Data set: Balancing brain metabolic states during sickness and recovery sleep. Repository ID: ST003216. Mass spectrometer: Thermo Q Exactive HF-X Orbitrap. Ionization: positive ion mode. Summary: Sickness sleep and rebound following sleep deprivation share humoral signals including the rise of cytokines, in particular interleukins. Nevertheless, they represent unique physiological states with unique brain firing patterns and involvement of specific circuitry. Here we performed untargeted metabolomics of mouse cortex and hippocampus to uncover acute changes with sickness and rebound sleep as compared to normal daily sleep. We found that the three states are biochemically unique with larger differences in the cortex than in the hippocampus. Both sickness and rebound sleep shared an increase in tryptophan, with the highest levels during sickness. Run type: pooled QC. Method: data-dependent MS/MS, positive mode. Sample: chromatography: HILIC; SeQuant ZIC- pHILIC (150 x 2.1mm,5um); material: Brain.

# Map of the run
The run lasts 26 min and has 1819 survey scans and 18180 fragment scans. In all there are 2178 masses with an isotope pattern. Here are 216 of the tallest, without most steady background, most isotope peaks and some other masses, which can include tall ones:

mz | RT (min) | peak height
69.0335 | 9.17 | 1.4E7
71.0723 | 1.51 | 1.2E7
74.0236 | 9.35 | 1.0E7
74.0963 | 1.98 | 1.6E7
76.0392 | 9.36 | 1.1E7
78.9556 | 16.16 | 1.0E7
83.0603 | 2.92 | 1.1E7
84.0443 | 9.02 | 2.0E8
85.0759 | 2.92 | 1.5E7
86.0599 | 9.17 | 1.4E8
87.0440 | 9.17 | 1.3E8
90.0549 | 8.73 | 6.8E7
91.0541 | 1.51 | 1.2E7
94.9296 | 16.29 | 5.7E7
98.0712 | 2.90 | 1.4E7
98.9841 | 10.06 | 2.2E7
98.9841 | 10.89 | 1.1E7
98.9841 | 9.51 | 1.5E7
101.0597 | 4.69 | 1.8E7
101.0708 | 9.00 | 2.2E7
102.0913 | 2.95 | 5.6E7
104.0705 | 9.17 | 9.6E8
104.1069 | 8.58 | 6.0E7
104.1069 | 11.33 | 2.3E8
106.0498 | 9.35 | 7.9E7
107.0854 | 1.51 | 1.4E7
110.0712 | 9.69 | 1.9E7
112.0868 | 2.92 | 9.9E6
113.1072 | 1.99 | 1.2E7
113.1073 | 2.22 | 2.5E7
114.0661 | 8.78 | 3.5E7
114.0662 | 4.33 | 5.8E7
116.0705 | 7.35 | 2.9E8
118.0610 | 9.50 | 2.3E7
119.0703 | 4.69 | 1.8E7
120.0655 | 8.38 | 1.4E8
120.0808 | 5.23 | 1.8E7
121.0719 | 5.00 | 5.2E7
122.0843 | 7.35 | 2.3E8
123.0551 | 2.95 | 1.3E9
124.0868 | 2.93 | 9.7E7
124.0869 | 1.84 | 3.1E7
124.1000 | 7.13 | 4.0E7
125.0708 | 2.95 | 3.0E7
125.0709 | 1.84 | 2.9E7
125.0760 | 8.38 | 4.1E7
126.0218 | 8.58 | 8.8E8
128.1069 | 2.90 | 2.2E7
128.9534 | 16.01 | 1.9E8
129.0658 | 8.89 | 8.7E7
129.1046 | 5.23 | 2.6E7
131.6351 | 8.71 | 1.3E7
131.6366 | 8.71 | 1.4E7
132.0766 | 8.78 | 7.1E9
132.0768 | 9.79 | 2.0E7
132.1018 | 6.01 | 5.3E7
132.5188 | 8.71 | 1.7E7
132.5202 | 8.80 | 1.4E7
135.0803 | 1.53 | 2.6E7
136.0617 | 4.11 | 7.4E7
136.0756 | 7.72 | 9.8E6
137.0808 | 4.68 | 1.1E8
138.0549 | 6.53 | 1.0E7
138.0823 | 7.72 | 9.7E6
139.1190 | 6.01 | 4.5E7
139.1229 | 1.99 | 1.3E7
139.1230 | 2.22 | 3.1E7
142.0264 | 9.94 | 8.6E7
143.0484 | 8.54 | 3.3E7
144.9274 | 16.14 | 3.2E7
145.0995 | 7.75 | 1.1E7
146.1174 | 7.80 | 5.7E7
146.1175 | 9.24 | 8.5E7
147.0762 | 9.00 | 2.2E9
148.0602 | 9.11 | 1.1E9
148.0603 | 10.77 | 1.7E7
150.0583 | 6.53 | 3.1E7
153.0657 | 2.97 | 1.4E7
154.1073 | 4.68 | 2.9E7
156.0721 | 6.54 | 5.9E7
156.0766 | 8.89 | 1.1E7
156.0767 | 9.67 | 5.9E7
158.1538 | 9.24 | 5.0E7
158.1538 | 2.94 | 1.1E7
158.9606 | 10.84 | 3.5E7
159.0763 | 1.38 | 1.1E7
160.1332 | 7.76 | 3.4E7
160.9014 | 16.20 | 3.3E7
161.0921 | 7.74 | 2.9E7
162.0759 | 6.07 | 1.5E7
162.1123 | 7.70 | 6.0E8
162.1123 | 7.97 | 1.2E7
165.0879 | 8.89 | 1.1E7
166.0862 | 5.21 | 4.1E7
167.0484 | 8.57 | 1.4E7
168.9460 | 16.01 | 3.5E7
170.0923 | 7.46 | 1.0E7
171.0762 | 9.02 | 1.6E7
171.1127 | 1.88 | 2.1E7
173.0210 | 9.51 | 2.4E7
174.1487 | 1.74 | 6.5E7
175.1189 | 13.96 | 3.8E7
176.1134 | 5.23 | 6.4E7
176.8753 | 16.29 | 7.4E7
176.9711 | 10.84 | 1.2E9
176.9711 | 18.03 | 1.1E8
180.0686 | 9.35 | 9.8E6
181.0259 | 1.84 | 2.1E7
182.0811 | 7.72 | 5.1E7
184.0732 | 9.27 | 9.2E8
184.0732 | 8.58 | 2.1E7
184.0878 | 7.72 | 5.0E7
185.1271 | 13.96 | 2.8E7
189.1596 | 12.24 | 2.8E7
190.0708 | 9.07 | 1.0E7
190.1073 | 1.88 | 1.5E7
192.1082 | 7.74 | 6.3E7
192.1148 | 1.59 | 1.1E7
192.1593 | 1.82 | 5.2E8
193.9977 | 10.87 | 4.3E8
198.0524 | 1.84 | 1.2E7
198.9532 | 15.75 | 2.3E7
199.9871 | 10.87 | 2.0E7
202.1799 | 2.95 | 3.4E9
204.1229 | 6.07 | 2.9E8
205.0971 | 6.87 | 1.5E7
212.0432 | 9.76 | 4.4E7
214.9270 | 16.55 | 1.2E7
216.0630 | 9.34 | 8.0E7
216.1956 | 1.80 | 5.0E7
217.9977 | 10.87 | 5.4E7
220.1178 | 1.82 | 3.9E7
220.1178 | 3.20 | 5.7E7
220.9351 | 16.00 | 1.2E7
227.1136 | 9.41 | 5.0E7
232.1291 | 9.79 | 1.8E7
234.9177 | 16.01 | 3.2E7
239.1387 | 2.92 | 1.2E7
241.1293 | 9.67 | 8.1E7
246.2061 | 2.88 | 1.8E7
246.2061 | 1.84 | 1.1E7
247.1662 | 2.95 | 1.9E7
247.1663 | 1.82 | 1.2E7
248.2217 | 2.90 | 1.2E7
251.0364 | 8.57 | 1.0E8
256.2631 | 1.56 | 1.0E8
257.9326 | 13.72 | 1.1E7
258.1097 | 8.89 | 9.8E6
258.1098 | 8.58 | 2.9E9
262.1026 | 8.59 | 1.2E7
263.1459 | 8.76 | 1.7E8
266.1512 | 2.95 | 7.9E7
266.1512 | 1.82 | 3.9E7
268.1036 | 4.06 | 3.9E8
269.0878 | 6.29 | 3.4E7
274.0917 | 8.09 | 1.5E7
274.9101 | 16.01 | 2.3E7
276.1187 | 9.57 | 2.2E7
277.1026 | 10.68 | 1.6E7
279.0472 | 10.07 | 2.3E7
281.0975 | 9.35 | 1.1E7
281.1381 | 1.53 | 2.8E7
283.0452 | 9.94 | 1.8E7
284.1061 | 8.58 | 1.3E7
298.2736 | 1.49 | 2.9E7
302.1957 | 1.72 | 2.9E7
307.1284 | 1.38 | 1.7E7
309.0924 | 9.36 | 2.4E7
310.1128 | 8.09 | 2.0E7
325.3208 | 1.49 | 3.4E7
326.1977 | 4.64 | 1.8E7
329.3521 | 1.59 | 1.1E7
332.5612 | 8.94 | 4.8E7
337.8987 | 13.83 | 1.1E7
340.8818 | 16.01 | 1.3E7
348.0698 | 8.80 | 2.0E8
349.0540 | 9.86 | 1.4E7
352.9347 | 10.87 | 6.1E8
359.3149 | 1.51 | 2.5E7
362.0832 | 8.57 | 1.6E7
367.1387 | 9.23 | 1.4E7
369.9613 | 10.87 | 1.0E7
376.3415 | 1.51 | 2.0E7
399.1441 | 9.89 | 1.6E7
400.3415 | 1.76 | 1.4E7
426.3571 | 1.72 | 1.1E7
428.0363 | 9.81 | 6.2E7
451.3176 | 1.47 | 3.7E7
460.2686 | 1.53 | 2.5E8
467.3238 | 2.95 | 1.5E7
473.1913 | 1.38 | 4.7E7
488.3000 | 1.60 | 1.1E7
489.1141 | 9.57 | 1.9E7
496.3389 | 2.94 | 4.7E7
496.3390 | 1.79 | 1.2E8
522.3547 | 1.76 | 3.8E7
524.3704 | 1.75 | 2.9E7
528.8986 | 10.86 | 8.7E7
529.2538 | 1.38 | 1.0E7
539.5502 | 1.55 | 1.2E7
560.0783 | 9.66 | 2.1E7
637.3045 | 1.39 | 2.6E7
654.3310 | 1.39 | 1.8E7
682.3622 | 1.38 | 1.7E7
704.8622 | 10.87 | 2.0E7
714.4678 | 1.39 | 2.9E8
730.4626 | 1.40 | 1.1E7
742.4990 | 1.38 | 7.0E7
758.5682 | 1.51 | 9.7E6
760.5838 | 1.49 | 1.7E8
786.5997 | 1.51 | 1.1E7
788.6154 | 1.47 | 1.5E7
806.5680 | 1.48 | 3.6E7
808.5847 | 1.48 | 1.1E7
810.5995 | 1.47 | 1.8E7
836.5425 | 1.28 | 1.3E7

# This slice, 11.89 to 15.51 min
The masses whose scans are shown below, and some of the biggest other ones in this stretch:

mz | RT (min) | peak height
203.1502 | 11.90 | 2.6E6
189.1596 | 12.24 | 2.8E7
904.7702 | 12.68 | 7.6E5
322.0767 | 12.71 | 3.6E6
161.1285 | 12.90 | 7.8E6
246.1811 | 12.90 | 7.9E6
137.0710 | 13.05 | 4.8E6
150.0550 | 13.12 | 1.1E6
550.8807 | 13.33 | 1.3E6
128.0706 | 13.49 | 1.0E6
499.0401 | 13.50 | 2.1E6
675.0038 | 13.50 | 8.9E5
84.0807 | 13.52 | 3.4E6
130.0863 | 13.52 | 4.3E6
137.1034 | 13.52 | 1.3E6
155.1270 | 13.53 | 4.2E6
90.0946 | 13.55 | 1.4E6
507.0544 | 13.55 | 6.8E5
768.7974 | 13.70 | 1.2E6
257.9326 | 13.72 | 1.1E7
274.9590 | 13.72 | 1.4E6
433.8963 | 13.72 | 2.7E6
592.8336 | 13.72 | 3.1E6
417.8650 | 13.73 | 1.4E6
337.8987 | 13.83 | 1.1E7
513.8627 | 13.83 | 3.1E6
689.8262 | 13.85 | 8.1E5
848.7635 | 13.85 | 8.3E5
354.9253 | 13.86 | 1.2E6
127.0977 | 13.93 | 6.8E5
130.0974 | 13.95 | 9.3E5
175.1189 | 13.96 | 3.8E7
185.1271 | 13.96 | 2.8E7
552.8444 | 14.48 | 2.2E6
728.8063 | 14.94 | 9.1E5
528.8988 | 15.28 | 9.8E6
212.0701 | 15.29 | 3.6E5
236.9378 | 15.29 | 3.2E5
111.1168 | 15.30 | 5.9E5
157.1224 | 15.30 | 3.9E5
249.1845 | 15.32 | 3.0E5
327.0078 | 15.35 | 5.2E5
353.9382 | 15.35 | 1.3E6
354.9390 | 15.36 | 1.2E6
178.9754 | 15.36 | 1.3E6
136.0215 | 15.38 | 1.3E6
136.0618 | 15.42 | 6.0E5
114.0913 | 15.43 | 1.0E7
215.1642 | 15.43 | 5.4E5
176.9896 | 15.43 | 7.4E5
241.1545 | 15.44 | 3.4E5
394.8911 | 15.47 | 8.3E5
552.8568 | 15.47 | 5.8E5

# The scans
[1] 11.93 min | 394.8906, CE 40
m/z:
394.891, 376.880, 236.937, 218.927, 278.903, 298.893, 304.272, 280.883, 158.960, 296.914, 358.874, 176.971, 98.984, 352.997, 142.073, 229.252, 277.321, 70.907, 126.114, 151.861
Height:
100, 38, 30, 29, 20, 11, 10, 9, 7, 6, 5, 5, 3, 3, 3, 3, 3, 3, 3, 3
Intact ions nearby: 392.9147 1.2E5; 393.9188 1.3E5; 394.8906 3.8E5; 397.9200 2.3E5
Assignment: Likely inorganic or metal-containing ion. Confidence 0.80.

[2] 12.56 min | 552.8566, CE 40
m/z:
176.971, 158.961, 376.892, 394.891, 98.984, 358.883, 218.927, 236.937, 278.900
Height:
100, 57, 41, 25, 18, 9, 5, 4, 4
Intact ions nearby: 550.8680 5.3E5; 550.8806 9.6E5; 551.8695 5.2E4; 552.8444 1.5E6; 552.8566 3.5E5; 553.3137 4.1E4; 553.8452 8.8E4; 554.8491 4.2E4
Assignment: Likely inorganic or metal-containing ion. Confidence 0.80. The spectrum may be mixed.

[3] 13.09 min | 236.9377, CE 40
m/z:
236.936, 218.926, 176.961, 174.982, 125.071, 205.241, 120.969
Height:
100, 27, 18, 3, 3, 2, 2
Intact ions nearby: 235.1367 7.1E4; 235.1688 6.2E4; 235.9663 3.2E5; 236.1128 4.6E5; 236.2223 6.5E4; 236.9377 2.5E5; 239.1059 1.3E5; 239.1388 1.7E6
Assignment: Likely inorganic or metal-containing ion. Confidence 0.80.

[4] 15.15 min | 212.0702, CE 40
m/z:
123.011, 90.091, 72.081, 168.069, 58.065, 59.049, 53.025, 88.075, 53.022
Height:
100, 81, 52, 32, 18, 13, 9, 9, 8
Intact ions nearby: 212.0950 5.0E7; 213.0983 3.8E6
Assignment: Small ions: 90.091 C4H12NO+, 88.075 C4H10NO+, 72.081 C4H10N+, 59.049 C3H7O+, 58.065 C3H8N+. The spectrum may be mixed.

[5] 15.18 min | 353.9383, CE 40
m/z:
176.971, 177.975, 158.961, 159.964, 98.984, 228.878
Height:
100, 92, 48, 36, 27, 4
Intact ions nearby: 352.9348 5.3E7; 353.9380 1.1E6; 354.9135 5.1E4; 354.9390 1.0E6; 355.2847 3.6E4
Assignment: Likely inorganic or metal-containing ion. Confidence 0.80.

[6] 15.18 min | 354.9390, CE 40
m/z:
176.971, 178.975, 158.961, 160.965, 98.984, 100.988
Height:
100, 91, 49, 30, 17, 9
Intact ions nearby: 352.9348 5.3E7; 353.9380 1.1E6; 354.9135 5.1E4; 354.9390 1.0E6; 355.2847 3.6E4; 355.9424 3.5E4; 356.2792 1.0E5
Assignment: Likely inorganic or metal-containing ion. Confidence 0.80.

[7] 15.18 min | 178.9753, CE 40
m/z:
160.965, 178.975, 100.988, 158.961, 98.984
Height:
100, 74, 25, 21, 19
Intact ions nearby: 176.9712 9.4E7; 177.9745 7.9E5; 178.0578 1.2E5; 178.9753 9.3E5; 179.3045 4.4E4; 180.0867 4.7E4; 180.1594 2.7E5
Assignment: Likely inorganic or metal-containing ion. Confidence 0.80.

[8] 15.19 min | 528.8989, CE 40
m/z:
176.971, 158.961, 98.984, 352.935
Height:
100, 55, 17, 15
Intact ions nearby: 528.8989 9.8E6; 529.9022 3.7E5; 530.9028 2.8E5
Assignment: Likely inorganic or metal-containing ion. Confidence 0.80.

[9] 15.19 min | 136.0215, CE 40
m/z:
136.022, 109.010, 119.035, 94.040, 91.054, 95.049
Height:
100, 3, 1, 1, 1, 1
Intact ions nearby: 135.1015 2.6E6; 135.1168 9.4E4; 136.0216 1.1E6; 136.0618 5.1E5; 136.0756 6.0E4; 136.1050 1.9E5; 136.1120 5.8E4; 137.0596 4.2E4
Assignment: Ion formula C7H6NS+; adduct and structure open.

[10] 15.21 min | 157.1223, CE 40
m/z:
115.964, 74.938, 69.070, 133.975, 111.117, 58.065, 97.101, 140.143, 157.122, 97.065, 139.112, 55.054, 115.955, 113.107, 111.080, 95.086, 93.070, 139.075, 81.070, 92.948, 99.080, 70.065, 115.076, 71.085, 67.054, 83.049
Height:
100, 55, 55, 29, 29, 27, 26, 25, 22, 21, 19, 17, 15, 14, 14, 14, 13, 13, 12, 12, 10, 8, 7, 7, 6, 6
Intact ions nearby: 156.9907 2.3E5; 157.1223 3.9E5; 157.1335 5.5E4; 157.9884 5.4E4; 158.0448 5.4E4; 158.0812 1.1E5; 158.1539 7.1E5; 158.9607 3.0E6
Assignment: C9H17O2+; most likely C9H16O2 as [M+H]+. No structure assigned.

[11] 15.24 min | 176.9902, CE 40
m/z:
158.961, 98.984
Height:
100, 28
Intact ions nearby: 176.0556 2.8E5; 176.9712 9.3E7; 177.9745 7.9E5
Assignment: Likely inorganic or metal-containing ion. Confidence 0.80. The spectrum may be mixed.

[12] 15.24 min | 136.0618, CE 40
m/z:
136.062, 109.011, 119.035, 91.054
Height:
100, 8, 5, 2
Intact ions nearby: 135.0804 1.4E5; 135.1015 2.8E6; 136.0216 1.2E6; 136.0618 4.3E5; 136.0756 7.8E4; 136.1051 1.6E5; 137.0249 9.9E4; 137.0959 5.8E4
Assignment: Ion formula C5H6N5+; adduct and structure open. The spectrum may be mixed.

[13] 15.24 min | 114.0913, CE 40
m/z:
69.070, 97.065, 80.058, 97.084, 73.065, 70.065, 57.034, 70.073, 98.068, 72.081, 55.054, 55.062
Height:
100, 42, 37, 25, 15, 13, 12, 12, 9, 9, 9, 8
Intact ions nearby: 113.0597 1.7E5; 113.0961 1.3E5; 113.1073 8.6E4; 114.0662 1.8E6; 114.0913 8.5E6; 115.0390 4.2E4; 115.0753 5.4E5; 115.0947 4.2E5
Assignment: C6H12NO+; most likely C6H11NO as [M+H]+. No structure assigned. Confidence 0.86.
Assigned peaks: 55.054: C4H7+; 57.034: C3H5O+; 69.070: C5H9+; 70.065: C4H8N+; 72.081: C4H10N+; 73.065: C4H9O+; 97.065: C6H9O+

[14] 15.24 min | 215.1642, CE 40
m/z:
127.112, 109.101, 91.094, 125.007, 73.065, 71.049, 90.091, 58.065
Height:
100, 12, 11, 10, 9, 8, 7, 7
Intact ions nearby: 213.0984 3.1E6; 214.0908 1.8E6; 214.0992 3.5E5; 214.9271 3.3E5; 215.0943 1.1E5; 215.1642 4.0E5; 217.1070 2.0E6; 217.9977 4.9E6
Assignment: C12H23O3+; most likely C12H22O3 as [M+H]+. No structure assigned. Confidence 0.76. The spectrum may be mixed.
Assigned peaks: 71.049: C4H7O+; 73.065: C4H9O+; 109.101: C8H13+; 127.112: C8H15O+

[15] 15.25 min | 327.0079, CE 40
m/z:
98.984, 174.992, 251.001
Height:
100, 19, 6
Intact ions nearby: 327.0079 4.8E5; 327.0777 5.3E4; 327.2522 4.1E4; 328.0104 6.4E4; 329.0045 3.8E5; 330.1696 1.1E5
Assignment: Best ion formula, uncertain: C9H19Cl3O4P+. Confidence 0.88.

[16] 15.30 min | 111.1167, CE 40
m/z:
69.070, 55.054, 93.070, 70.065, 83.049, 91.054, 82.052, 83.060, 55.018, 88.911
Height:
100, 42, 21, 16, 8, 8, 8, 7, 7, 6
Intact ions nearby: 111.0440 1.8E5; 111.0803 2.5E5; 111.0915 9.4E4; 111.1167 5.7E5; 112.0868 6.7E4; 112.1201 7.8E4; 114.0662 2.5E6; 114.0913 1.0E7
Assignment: Mass differences fit C3H6 to 69.070, C4H8 to 55.054. Small ions: 69.070 C5H9+, 55.054 C4H7+.

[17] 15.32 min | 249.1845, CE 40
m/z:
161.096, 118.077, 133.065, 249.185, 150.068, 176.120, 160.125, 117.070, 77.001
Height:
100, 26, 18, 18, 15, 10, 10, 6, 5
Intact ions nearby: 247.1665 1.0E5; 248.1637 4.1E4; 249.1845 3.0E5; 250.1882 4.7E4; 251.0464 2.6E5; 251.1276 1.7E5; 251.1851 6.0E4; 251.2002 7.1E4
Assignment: Ion formula C16H25O2+; adduct and structure open. Confidence 0.98.
Assigned peaks: 117.070: C9H9+; 118.077: C9H10+•; 133.065: C9H9O+; 150.068: C9H10O2+•; 160.125: C12H16+•; 161.096: C11H13O+; 176.120: C12H16O+•; 249.185: precursor

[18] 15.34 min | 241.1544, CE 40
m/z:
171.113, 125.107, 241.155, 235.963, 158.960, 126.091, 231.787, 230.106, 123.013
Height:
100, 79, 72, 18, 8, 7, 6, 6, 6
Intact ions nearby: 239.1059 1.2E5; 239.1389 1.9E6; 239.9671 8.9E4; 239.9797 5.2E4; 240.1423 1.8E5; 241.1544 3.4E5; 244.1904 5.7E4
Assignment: Best ion formula, uncertain: C12H21N2O3+. Confidence 0.64.
Assigned peaks: 125.107: C7H13N2+; 126.091: C7H12NO+; 171.113: C8H15N2O2+; 241.155: precursor

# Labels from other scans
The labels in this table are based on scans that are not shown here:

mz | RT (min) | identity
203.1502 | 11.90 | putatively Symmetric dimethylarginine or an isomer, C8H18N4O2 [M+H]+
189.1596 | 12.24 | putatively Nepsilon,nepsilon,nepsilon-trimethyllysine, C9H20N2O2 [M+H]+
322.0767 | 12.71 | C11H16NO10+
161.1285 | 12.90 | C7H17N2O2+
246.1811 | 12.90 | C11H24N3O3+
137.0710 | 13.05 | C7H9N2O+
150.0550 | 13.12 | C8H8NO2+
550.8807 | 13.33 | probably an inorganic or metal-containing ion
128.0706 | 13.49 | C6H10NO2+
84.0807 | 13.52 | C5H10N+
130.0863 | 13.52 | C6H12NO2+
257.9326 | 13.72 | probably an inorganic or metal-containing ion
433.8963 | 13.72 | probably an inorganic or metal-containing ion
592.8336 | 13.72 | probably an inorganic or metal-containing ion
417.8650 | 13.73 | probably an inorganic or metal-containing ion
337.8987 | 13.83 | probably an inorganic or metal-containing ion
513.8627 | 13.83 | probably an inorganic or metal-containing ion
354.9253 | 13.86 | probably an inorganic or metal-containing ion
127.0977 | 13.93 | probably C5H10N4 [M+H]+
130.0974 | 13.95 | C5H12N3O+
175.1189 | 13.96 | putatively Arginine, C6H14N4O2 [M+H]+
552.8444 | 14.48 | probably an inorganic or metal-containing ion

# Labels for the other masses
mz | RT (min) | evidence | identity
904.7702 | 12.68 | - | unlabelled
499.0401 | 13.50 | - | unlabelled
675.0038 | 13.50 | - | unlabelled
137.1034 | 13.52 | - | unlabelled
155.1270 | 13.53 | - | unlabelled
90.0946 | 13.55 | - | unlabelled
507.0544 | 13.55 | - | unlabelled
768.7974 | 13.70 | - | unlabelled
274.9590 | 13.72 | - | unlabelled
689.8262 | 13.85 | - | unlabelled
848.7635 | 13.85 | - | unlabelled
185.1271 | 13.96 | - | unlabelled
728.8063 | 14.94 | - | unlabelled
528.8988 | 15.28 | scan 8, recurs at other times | probably an inorganic or metal-containing ion (perhaps background, or a peak's tail)
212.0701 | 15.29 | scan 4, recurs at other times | unlabelled (perhaps background, or a peak's tail)
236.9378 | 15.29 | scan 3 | probably an inorganic or metal-containing ion
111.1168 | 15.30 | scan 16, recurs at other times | unlabelled (perhaps background, or a peak's tail)
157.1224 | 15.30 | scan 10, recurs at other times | probably C9H16O2 [M+H]+ (perhaps background, or a peak's tail)
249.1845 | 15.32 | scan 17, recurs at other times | C16H25O2+ (perhaps background, or a peak's tail)
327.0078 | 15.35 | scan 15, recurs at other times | tentatively C9H19Cl3O4P+ (perhaps background, or a peak's tail)
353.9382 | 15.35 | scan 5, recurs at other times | probably an inorganic or metal-containing ion (perhaps background, or a peak's tail)
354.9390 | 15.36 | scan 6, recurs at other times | probably an inorganic or metal-containing ion (perhaps background, or a peak's tail)
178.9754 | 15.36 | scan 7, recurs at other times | probably an inorganic or metal-containing ion (perhaps background, or a peak's tail)
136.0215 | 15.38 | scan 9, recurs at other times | probably C7H6NS+ (perhaps background, or a peak's tail)
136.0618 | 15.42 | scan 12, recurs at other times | probably C5H6N5+ (the spectrum may be mixed) (perhaps background, or a peak's tail)
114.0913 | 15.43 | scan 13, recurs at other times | probably C6H11NO [M+H]+ (perhaps background, or a peak's tail)
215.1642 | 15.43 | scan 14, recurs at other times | probably C12H22O3 [M+H]+ (the spectrum may be mixed) (perhaps background, or a peak's tail)
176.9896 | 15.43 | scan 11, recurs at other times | probably an inorganic or metal-containing ion (perhaps background, or a peak's tail)
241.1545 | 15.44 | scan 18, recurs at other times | tentatively C12H21N2O3+ (perhaps background, or a peak's tail)
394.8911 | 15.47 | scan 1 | probably an inorganic or metal-containing ion
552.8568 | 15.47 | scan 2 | probably an inorganic or metal-containing ion